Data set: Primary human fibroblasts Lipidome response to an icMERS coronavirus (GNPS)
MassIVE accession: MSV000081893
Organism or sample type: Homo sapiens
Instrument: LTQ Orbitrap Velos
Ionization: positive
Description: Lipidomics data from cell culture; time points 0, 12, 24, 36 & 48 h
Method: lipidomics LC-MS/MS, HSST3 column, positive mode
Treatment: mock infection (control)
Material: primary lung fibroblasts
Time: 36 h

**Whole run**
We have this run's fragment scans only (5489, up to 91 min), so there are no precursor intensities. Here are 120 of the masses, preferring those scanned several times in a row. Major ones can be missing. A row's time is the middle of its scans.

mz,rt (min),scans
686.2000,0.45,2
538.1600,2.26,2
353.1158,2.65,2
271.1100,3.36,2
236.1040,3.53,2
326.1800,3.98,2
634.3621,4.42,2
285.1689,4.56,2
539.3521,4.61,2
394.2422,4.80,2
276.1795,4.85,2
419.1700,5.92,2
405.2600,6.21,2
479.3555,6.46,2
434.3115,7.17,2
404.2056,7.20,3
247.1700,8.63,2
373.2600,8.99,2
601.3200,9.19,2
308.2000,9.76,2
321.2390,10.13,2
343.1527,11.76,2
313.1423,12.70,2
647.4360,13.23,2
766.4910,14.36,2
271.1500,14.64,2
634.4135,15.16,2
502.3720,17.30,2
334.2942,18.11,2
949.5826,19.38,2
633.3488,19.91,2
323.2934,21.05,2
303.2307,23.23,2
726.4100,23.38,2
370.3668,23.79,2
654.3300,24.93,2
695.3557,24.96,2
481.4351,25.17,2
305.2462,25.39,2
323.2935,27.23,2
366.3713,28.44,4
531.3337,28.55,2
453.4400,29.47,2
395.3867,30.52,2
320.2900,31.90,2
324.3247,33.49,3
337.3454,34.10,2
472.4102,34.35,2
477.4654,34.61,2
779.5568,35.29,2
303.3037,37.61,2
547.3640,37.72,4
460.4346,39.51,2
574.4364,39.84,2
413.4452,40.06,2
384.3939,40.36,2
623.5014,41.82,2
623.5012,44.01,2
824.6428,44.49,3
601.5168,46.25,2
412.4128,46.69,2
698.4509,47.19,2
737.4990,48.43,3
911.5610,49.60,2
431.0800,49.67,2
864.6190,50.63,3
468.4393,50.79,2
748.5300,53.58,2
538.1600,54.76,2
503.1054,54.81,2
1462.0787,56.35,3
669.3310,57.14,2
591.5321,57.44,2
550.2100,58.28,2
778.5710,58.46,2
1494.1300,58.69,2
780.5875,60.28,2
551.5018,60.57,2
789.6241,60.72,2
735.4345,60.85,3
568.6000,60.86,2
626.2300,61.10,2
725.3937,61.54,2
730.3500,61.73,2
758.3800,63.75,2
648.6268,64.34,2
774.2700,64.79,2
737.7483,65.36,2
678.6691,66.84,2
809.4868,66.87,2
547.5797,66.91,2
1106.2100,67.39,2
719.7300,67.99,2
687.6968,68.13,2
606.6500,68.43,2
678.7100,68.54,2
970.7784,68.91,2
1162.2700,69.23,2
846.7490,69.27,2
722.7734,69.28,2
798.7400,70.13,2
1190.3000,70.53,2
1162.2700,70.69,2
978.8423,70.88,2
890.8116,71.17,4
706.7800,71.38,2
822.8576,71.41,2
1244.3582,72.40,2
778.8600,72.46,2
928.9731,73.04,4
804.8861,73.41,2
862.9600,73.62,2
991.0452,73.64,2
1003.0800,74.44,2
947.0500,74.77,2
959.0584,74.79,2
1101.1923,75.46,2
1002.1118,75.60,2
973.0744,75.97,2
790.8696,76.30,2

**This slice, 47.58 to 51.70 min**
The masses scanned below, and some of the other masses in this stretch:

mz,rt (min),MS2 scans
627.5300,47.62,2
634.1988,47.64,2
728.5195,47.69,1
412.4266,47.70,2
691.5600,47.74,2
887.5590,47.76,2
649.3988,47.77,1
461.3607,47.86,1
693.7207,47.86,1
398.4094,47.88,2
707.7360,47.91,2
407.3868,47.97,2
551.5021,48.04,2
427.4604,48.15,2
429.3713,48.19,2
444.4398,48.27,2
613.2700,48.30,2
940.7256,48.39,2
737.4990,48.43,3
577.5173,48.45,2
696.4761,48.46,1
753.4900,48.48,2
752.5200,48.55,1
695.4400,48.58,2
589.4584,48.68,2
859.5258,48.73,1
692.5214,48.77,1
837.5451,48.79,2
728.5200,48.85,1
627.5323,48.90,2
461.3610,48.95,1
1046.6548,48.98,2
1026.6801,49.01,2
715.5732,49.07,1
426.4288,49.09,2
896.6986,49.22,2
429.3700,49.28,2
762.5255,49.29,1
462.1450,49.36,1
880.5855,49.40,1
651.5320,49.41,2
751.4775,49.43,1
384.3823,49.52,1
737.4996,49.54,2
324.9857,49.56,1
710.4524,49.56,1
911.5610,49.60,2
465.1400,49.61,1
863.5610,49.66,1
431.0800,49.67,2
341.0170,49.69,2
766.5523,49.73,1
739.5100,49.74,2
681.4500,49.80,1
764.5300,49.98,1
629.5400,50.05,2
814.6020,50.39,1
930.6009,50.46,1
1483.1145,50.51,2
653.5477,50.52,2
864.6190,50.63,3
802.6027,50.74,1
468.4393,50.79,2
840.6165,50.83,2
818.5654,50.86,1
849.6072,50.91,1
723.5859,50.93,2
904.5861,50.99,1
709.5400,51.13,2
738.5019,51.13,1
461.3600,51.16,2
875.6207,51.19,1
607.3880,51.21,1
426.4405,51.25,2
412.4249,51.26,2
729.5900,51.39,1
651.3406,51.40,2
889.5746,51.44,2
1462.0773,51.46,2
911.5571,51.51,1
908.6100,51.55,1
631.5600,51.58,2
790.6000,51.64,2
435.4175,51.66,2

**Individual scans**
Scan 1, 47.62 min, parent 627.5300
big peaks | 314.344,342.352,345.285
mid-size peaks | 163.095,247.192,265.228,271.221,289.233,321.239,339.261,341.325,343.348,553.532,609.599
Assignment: The ion is C41H71O4+. A better scan would help confirm this. Some main peaks are unassigned, so the spectrum may be mixed.

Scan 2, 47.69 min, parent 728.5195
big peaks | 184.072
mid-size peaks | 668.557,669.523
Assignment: Level 3: PC 32:3 | C40H74NO8P | [M+H]+. Only the total of carbons and double bonds is known.
Assigned peaks: 184.072 C5H15NO4P+ | 669.523 C39H74O6P+ (loss of CHNO2)

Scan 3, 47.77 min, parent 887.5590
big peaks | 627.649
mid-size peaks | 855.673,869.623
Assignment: The ion is C47H84O13P+. A better scan would help confirm this.

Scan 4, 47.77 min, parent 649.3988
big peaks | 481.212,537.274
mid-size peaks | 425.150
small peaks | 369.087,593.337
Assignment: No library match. Candidate ion formulas, none certain: C40H58O5P+, score 0.25.

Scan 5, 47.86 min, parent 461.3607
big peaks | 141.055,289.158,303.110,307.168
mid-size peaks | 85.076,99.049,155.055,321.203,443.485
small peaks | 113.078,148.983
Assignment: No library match. Formula: undetermined. Low-mass fragments fit 141.055 C7H9O3+, 85.076 C4H9N2+.

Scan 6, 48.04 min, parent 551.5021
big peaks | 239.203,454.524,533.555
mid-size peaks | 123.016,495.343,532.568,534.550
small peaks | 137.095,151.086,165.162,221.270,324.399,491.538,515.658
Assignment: The ion is C35H67O4+. A better scan would help confirm this.

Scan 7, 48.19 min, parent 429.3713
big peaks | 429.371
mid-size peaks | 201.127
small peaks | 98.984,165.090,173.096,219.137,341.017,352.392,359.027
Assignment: Ion formula probably C29H49O2+. (p = 0.68).
Assigned peaks: 165.090 C10H13O2+ | 173.096 C12H13O+ | 201.127 C14H17O+ | 219.137 C14H19O2+ | 429.371 precursor
Structure candidates for C29H48O2 [M+H]+, most likely first: Cc1c(C)c2c(c(C)c1O)C=CC(C)(CCCC(C)CCCC(C)CCCC(C)C)O2 0.10 | something else 0.90

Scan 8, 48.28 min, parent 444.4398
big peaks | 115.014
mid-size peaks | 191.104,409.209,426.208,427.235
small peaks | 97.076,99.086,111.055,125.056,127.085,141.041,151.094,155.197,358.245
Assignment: Ion formula probably C27H58NO3+. A better scan would help confirm this. Some main peaks are unassigned, so the spectrum may be mixed.

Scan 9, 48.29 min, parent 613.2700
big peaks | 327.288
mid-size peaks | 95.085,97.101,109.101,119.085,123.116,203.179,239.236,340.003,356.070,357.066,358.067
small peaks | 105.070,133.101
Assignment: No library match. Formula: undetermined. Low-mass fragments fit 133.101 C10H13+, 123.116 C9H15+, 119.085 C9H11+, 109.101 C8H13+, 105.070 C8H9+, 97.101 C7H13+, 95.085 C7H11+.

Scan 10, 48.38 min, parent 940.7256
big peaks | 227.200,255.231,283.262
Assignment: Tentatively CCCCCCCCCCCCCCCC(=O)OCCOCCOCCOCCOCCOCCOCCOCCOCCOCCOCCOC(=O)CCCCCCCCCCC or a related isomer (C50H98O14, [M+NH4]+). (p = 0.52). Class: Glycerolipids.
Assigned peaks: 227.200 C14H27O2+ | 255.231 C16H31O2+ | 283.262 C18H35O2+
Structure candidates for C50H98O14 [M+NH4]+, most likely first: CCCCCCCCCCCCCCCC(=O)OCCOCCOCCOCCOCCOCCOCCOCCOCCOCCOCCOC(=O)CCCCCCCCCCC 0.39 | something else 0.61

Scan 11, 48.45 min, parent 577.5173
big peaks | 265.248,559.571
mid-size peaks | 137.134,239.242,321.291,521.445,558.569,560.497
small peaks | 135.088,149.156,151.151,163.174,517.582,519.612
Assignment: Ion formula probably C37H69O4+. A better scan would help confirm this. Some main peaks are unassigned, so the spectrum may be mixed.

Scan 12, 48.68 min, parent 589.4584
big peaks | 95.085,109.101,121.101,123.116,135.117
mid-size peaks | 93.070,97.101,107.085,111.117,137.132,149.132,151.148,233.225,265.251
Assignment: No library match. Candidate ion formulas, none certain: C40H61O3+, score 0.40. Low-mass fragments fit 151.148 C11H19+, 149.132 C11H17+, 137.132 C10H17+, 135.117 C10H15+, 123.116 C9H15+, 121.101 C9H13+, 111.117 C8H15+, 109.101 C8H13+, 107.085 C8H11+, 97.101 C7H13+, 95.085 C7H11+, 93.070 C7H9+.

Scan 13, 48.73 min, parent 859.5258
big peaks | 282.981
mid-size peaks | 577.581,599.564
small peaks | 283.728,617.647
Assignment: Ion formula probably C43H81NaO13P+. A better scan would help confirm this. (p = 0.71).
Assigned peaks: 282.981 C5H9NaO10P+

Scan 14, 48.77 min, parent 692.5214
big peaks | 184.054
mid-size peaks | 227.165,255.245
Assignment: Ion formula probably C37H75NO8P+. A better scan would help confirm this. Some main peaks are unassigned, so the spectrum may be mixed.

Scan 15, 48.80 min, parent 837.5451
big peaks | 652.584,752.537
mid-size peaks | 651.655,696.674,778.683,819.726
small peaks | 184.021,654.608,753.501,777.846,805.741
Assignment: Ion formula probably C43H82O13P+. Another ion of the same compound would help confirm this.

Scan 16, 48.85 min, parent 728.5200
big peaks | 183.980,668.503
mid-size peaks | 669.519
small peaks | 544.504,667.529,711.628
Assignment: Ion C40H75NO8P+, likely [M+H]+ of C40H74NO8P; structure open. (p = 0.74). Class: Glycerophospholipids. A better scan would help confirm this.
Assigned peaks: 668.503 C38H71NO6P+ (loss of C2H4O2) | 669.519 C39H74O6P+ (loss of CHNO2)

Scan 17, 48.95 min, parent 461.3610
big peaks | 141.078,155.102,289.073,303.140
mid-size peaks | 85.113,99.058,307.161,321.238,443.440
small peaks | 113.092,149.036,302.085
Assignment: Ion formula probably C29H49O4+. A better scan would help confirm this. Some main peaks are unassigned, so the spectrum may be mixed.

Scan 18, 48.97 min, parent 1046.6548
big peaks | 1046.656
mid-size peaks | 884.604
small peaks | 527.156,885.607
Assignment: Ion C52H97NNaO18+, likely [M+Na]+ of C52H97NO18; structure open. (p = 0.83).
Assigned peaks: 884.604 C46H87NNaO13+ (loss of C6H10O5) | 1046.656 precursor
Structure candidates for C52H97NO18 [M+Na]+, most likely first: CCCCCCCCCCCCCC=CC(O)C(COC1OC(CO)C(OC2OC(CO)C(OC3OC(CO)C(O)C(O)C3O)C(O)C2O)C(O)C1O)NC(=O)CCCCCCCCCCCCCCC 0.11 | iGb3Cer d18:1/16:0, CCCCCCCCCCCCCC=CC(O)C(COC1OC(CO)C(OC2OC(CO)C(O)C(OC3OC(CO)C(O)C(O)C3O)C2O)C(O)C1O)NC(=O)CCCCCCCCCCCCCCC 0.07 | something else 0.82

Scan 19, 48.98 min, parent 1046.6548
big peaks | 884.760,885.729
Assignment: Ion formula probably C52H97NNaO18+. A better scan would help confirm this.

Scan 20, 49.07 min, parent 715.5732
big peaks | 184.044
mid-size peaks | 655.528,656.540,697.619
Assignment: Tentatively the lipid SM 35:2;O2 (C40H79N2O6P, [M+H]+). A better scan would help confirm this. (p = 0.57).
Assigned peaks: 656.540 C38H75NO5P+ (loss of C2H5NO)

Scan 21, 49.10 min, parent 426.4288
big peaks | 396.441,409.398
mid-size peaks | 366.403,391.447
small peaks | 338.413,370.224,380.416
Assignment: Ion formula probably C27H56NO2+. A better scan would help confirm this.

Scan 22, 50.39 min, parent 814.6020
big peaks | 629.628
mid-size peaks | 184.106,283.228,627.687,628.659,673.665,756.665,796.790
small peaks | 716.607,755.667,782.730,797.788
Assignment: Ion formula probably C45H84NO11+.

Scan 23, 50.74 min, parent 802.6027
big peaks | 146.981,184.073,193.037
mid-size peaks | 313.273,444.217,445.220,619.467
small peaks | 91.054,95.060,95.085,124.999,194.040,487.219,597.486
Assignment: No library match. Formula: undetermined. Low-mass fragments fit 95.085 C7H11+, 95.060 C5H7N2+, 91.054 C7H7+.

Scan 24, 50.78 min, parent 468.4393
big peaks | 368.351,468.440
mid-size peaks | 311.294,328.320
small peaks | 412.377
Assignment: Ion C29H58NO3+, likely [M+H]+ of C29H57NO3; structure open. (p = 0.92). Class: Fatty Acyls.
Assigned peaks: 311.294 C20H39O2+ (loss of C9H19NO) | 328.320 C20H42NO2+ (loss of C9H16O) | 368.351 C23H46NO2+ (loss of C6H12O) | 412.377 C25H50NO3+ (loss of C4H8) | 468.440 precursor
Structure candidates for C29H57NO3 [M+H]+, most likely first: CCCCCCCCCCCCCCCCCC(=O)OCCN1C(C)(C)CC(O)CC1(C)C 0.51 | something else 0.49

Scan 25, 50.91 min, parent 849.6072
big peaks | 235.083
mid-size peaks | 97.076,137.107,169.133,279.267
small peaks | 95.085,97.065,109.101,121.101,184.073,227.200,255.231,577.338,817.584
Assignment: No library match. Formula: undetermined. Low-mass fragments fit 137.107 C8H13N2+, 121.101 C9H13+, 109.101 C8H13+, 97.076 C5H9N2+, 95.085 C7H11+.

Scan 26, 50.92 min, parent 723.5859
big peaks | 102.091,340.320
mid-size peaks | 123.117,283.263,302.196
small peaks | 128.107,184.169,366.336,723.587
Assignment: Ion formula probably C42H79N2O7+. (p = 0.76).
Assigned peaks: 102.091 C5H12NO+ | 123.117 C9H15+ | 128.107 C7H14NO+ | 184.169 C11H22NO+ | 283.263 C18H35O2+ | 302.196 C15H28NO5+ | 340.320 C21H42NO2+ | 366.336 C23H44NO2+ | 723.587 precursor

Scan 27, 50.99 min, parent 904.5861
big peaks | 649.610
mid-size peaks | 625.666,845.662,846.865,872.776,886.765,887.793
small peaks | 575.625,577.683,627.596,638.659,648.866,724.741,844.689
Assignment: Tentatively the lipid PI 38:4 (C47H83O13P, [M+NH4]+).

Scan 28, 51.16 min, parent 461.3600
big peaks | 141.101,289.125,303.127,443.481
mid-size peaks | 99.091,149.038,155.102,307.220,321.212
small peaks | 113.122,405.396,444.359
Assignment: The ion is C29H49O4+. A better scan would help confirm this. Some main peaks are unassigned, so the spectrum may be mixed.

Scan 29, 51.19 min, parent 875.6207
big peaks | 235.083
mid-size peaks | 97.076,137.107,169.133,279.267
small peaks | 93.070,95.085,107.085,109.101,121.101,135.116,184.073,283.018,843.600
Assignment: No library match. Formula: undetermined. Low-mass fragments fit 137.107 C8H13N2+, 135.116 C10H15+, 121.101 C9H13+, 109.101 C8H13+, 107.085 C8H11+, 97.076 C5H9N2+, 95.085 C7H11+, 93.070 C7H9+.

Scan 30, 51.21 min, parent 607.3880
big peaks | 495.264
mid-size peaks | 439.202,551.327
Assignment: Ion C38H56O4P+, likely [M+H]+ of C38H55O4P; structure open. (p = 0.88). Class: Organic phosphoric acids and derivatives.
Assigned peaks: 439.202 C26H32O4P+ (loss of C12H24) | 495.264 C30H40O4P+ (loss of C8H16) | 551.327 C34H48O4P+ (loss of C4H8)
Structure candidates for C38H55O4P [M+H]+, most likely first: CC(C)(C)c1ccc(OP(=O)(Oc2ccc(C(C)(C)C)cc2C(C)(C)C)Oc2ccc(C(C)(C)C)cc2C(C)(C)C)cc1 (in silico) 0.16 | (2-tert-butylphenyl) bis(2,4-ditert-butylphenyl) phosphate, CC(C)(C)c1ccc(OP(=O)(Oc2ccccc2C(C)(C)C)Oc2ccc(C(C)(C)C)cc2C(C)(C)C)c(C(C)(C)C)c1 0.04 | something else 0.80

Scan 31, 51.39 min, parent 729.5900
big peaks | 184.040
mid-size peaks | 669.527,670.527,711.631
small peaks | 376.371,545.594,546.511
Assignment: Tentatively the lipid SM 36:2;O2 (C41H81N2O6P, [M+H]+). A better scan would help confirm this. (p = 0.57).
Assigned peaks: 669.527 C38H74N2O5P+ (loss of C3H8O)

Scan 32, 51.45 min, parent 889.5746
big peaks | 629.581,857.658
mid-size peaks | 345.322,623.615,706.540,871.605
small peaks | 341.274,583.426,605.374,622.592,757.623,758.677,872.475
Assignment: Likely the lipid PI 38:3 (C47H85O13P, [M+H]+). A better scan would help confirm this. (p = 0.83).
Assigned peaks: 623.615 C44H79O+ | 629.581 C42H77O3+

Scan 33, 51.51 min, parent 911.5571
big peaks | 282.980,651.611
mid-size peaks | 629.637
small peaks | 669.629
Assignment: Appears at about the same time as scan 32, and together they fit one molecule, C47H85O13P, as [M+H]+ there and [M+Na]+ here. From this scan alone: The ion is C49H84O13P+. A better scan would help confirm this.

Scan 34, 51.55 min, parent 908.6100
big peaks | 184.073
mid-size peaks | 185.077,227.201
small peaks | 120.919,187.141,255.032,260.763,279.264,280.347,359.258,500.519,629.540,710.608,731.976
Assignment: Level 3: PC 46:11 | C54H86NO8P | [M+H]+. Only the total of carbons and double bonds is known.
Assigned peaks: 184.073 C5H15NO4P+ | 227.201 C14H27O2+ | 359.258 C23H35O3+ | 500.519 C35H66N+ | 710.608 C46H80NO4+ (loss of C8H7O4P)

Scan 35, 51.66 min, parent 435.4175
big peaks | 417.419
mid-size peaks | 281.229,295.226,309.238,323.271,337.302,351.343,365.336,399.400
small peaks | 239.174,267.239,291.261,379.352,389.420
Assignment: The ion is C29H55O2+. A better scan would help confirm this. Some main peaks are unassigned, so the spectrum may be mixed.

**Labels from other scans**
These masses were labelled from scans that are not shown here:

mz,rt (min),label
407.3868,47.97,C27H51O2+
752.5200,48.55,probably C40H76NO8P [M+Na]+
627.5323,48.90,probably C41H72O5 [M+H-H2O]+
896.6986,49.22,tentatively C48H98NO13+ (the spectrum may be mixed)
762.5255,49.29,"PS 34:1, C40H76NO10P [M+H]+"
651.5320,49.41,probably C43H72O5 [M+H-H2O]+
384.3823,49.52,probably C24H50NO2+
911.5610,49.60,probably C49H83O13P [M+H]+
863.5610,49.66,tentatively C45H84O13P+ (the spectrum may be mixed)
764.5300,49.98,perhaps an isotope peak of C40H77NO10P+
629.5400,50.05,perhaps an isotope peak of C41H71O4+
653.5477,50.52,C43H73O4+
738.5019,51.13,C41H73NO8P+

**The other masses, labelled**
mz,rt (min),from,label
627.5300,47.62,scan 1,probably C41H71O4+ (the spectrum may be mixed)
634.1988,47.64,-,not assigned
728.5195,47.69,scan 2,"PC 32:3, C40H74NO8P [M+H]+"
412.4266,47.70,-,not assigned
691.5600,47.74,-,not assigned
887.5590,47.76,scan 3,probably C47H84O13P+
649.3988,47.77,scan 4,not assigned
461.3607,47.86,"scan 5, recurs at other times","not assigned (perhaps background, or a peak's tail)"
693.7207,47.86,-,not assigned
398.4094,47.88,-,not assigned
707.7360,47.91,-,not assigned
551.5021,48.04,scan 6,probably C35H67O4+
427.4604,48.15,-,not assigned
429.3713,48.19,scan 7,tentatively C29H49O2+
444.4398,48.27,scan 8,tentatively C27H58NO3+ (the spectrum may be mixed)
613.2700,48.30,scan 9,not assigned
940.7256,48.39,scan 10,"tentatively CCCCCCCCCCCCCCCC(=O)OCCOCCOCCOCCOCCOCCOCCOCCOCCOCCOCCOC(=O)CCCCCCCCCCC or an isomer, C50H98O14 [M+NH4]+, usually a lab contaminant"
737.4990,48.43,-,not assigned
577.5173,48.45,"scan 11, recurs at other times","tentatively C37H69O4+ (the spectrum may be mixed) (perhaps background, or a peak's tail)"
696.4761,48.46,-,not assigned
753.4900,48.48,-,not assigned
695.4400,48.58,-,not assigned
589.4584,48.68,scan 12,not assigned
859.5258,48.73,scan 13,tentatively C43H81NaO13P+
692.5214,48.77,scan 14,tentatively C37H75NO8P+ (the spectrum may be mixed)
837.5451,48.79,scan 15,tentatively C43H82O13P+
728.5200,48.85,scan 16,probably C40H74NO8P [M+H]+
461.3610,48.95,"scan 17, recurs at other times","tentatively C29H49O4+ (the spectrum may be mixed) (perhaps background, or a peak's tail)"
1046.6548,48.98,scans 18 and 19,probably C52H97NO18 [M+Na]+
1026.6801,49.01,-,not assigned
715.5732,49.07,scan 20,"tentatively SM 35:2;O2, C40H79N2O6P [M+H]+"
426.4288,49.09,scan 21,tentatively C27H56NO2+
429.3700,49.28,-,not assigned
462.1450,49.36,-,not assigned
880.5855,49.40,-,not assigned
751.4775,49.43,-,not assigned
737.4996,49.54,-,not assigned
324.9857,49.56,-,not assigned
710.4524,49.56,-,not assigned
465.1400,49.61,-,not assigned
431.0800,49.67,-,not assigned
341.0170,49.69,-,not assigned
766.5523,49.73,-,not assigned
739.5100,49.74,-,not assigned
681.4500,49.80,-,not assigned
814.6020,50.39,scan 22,tentatively C45H84NO11+
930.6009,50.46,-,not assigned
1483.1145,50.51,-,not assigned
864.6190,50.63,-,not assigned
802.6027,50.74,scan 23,not assigned
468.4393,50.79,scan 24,probably C29H57NO3 [M+H]+
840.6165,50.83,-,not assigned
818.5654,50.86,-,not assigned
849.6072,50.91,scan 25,not assigned
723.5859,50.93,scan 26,tentatively C42H79N2O7+
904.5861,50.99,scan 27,"tentatively PI 38:4, C47H83O13P [M+NH4]+"
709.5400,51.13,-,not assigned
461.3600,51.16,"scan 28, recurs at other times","probably C29H49O4+ (the spectrum may be mixed) (perhaps background, or a peak's tail)"
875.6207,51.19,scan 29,not assigned
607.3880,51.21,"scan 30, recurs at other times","probably C38H55O4P [M+H]+ (perhaps background, or a peak's tail)"
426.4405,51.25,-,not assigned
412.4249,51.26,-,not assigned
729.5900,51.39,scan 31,"tentatively SM 36:2;O2, C41H81N2O6P [M+H]+"
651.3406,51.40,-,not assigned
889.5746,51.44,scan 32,"likely PI 38:3, C47H85O13P [M+H]+"
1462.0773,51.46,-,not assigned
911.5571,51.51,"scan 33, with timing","probably C49H84O13P+, though it may just be [M+Na]+ of the molecule that gives 889.5746 (likely PI 38:3)"
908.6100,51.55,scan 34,"PC 46:11, C54H86NO8P [M+H]+"
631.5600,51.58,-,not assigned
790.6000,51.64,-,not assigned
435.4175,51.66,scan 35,probably C29H55O2+ (the spectrum may be mixed)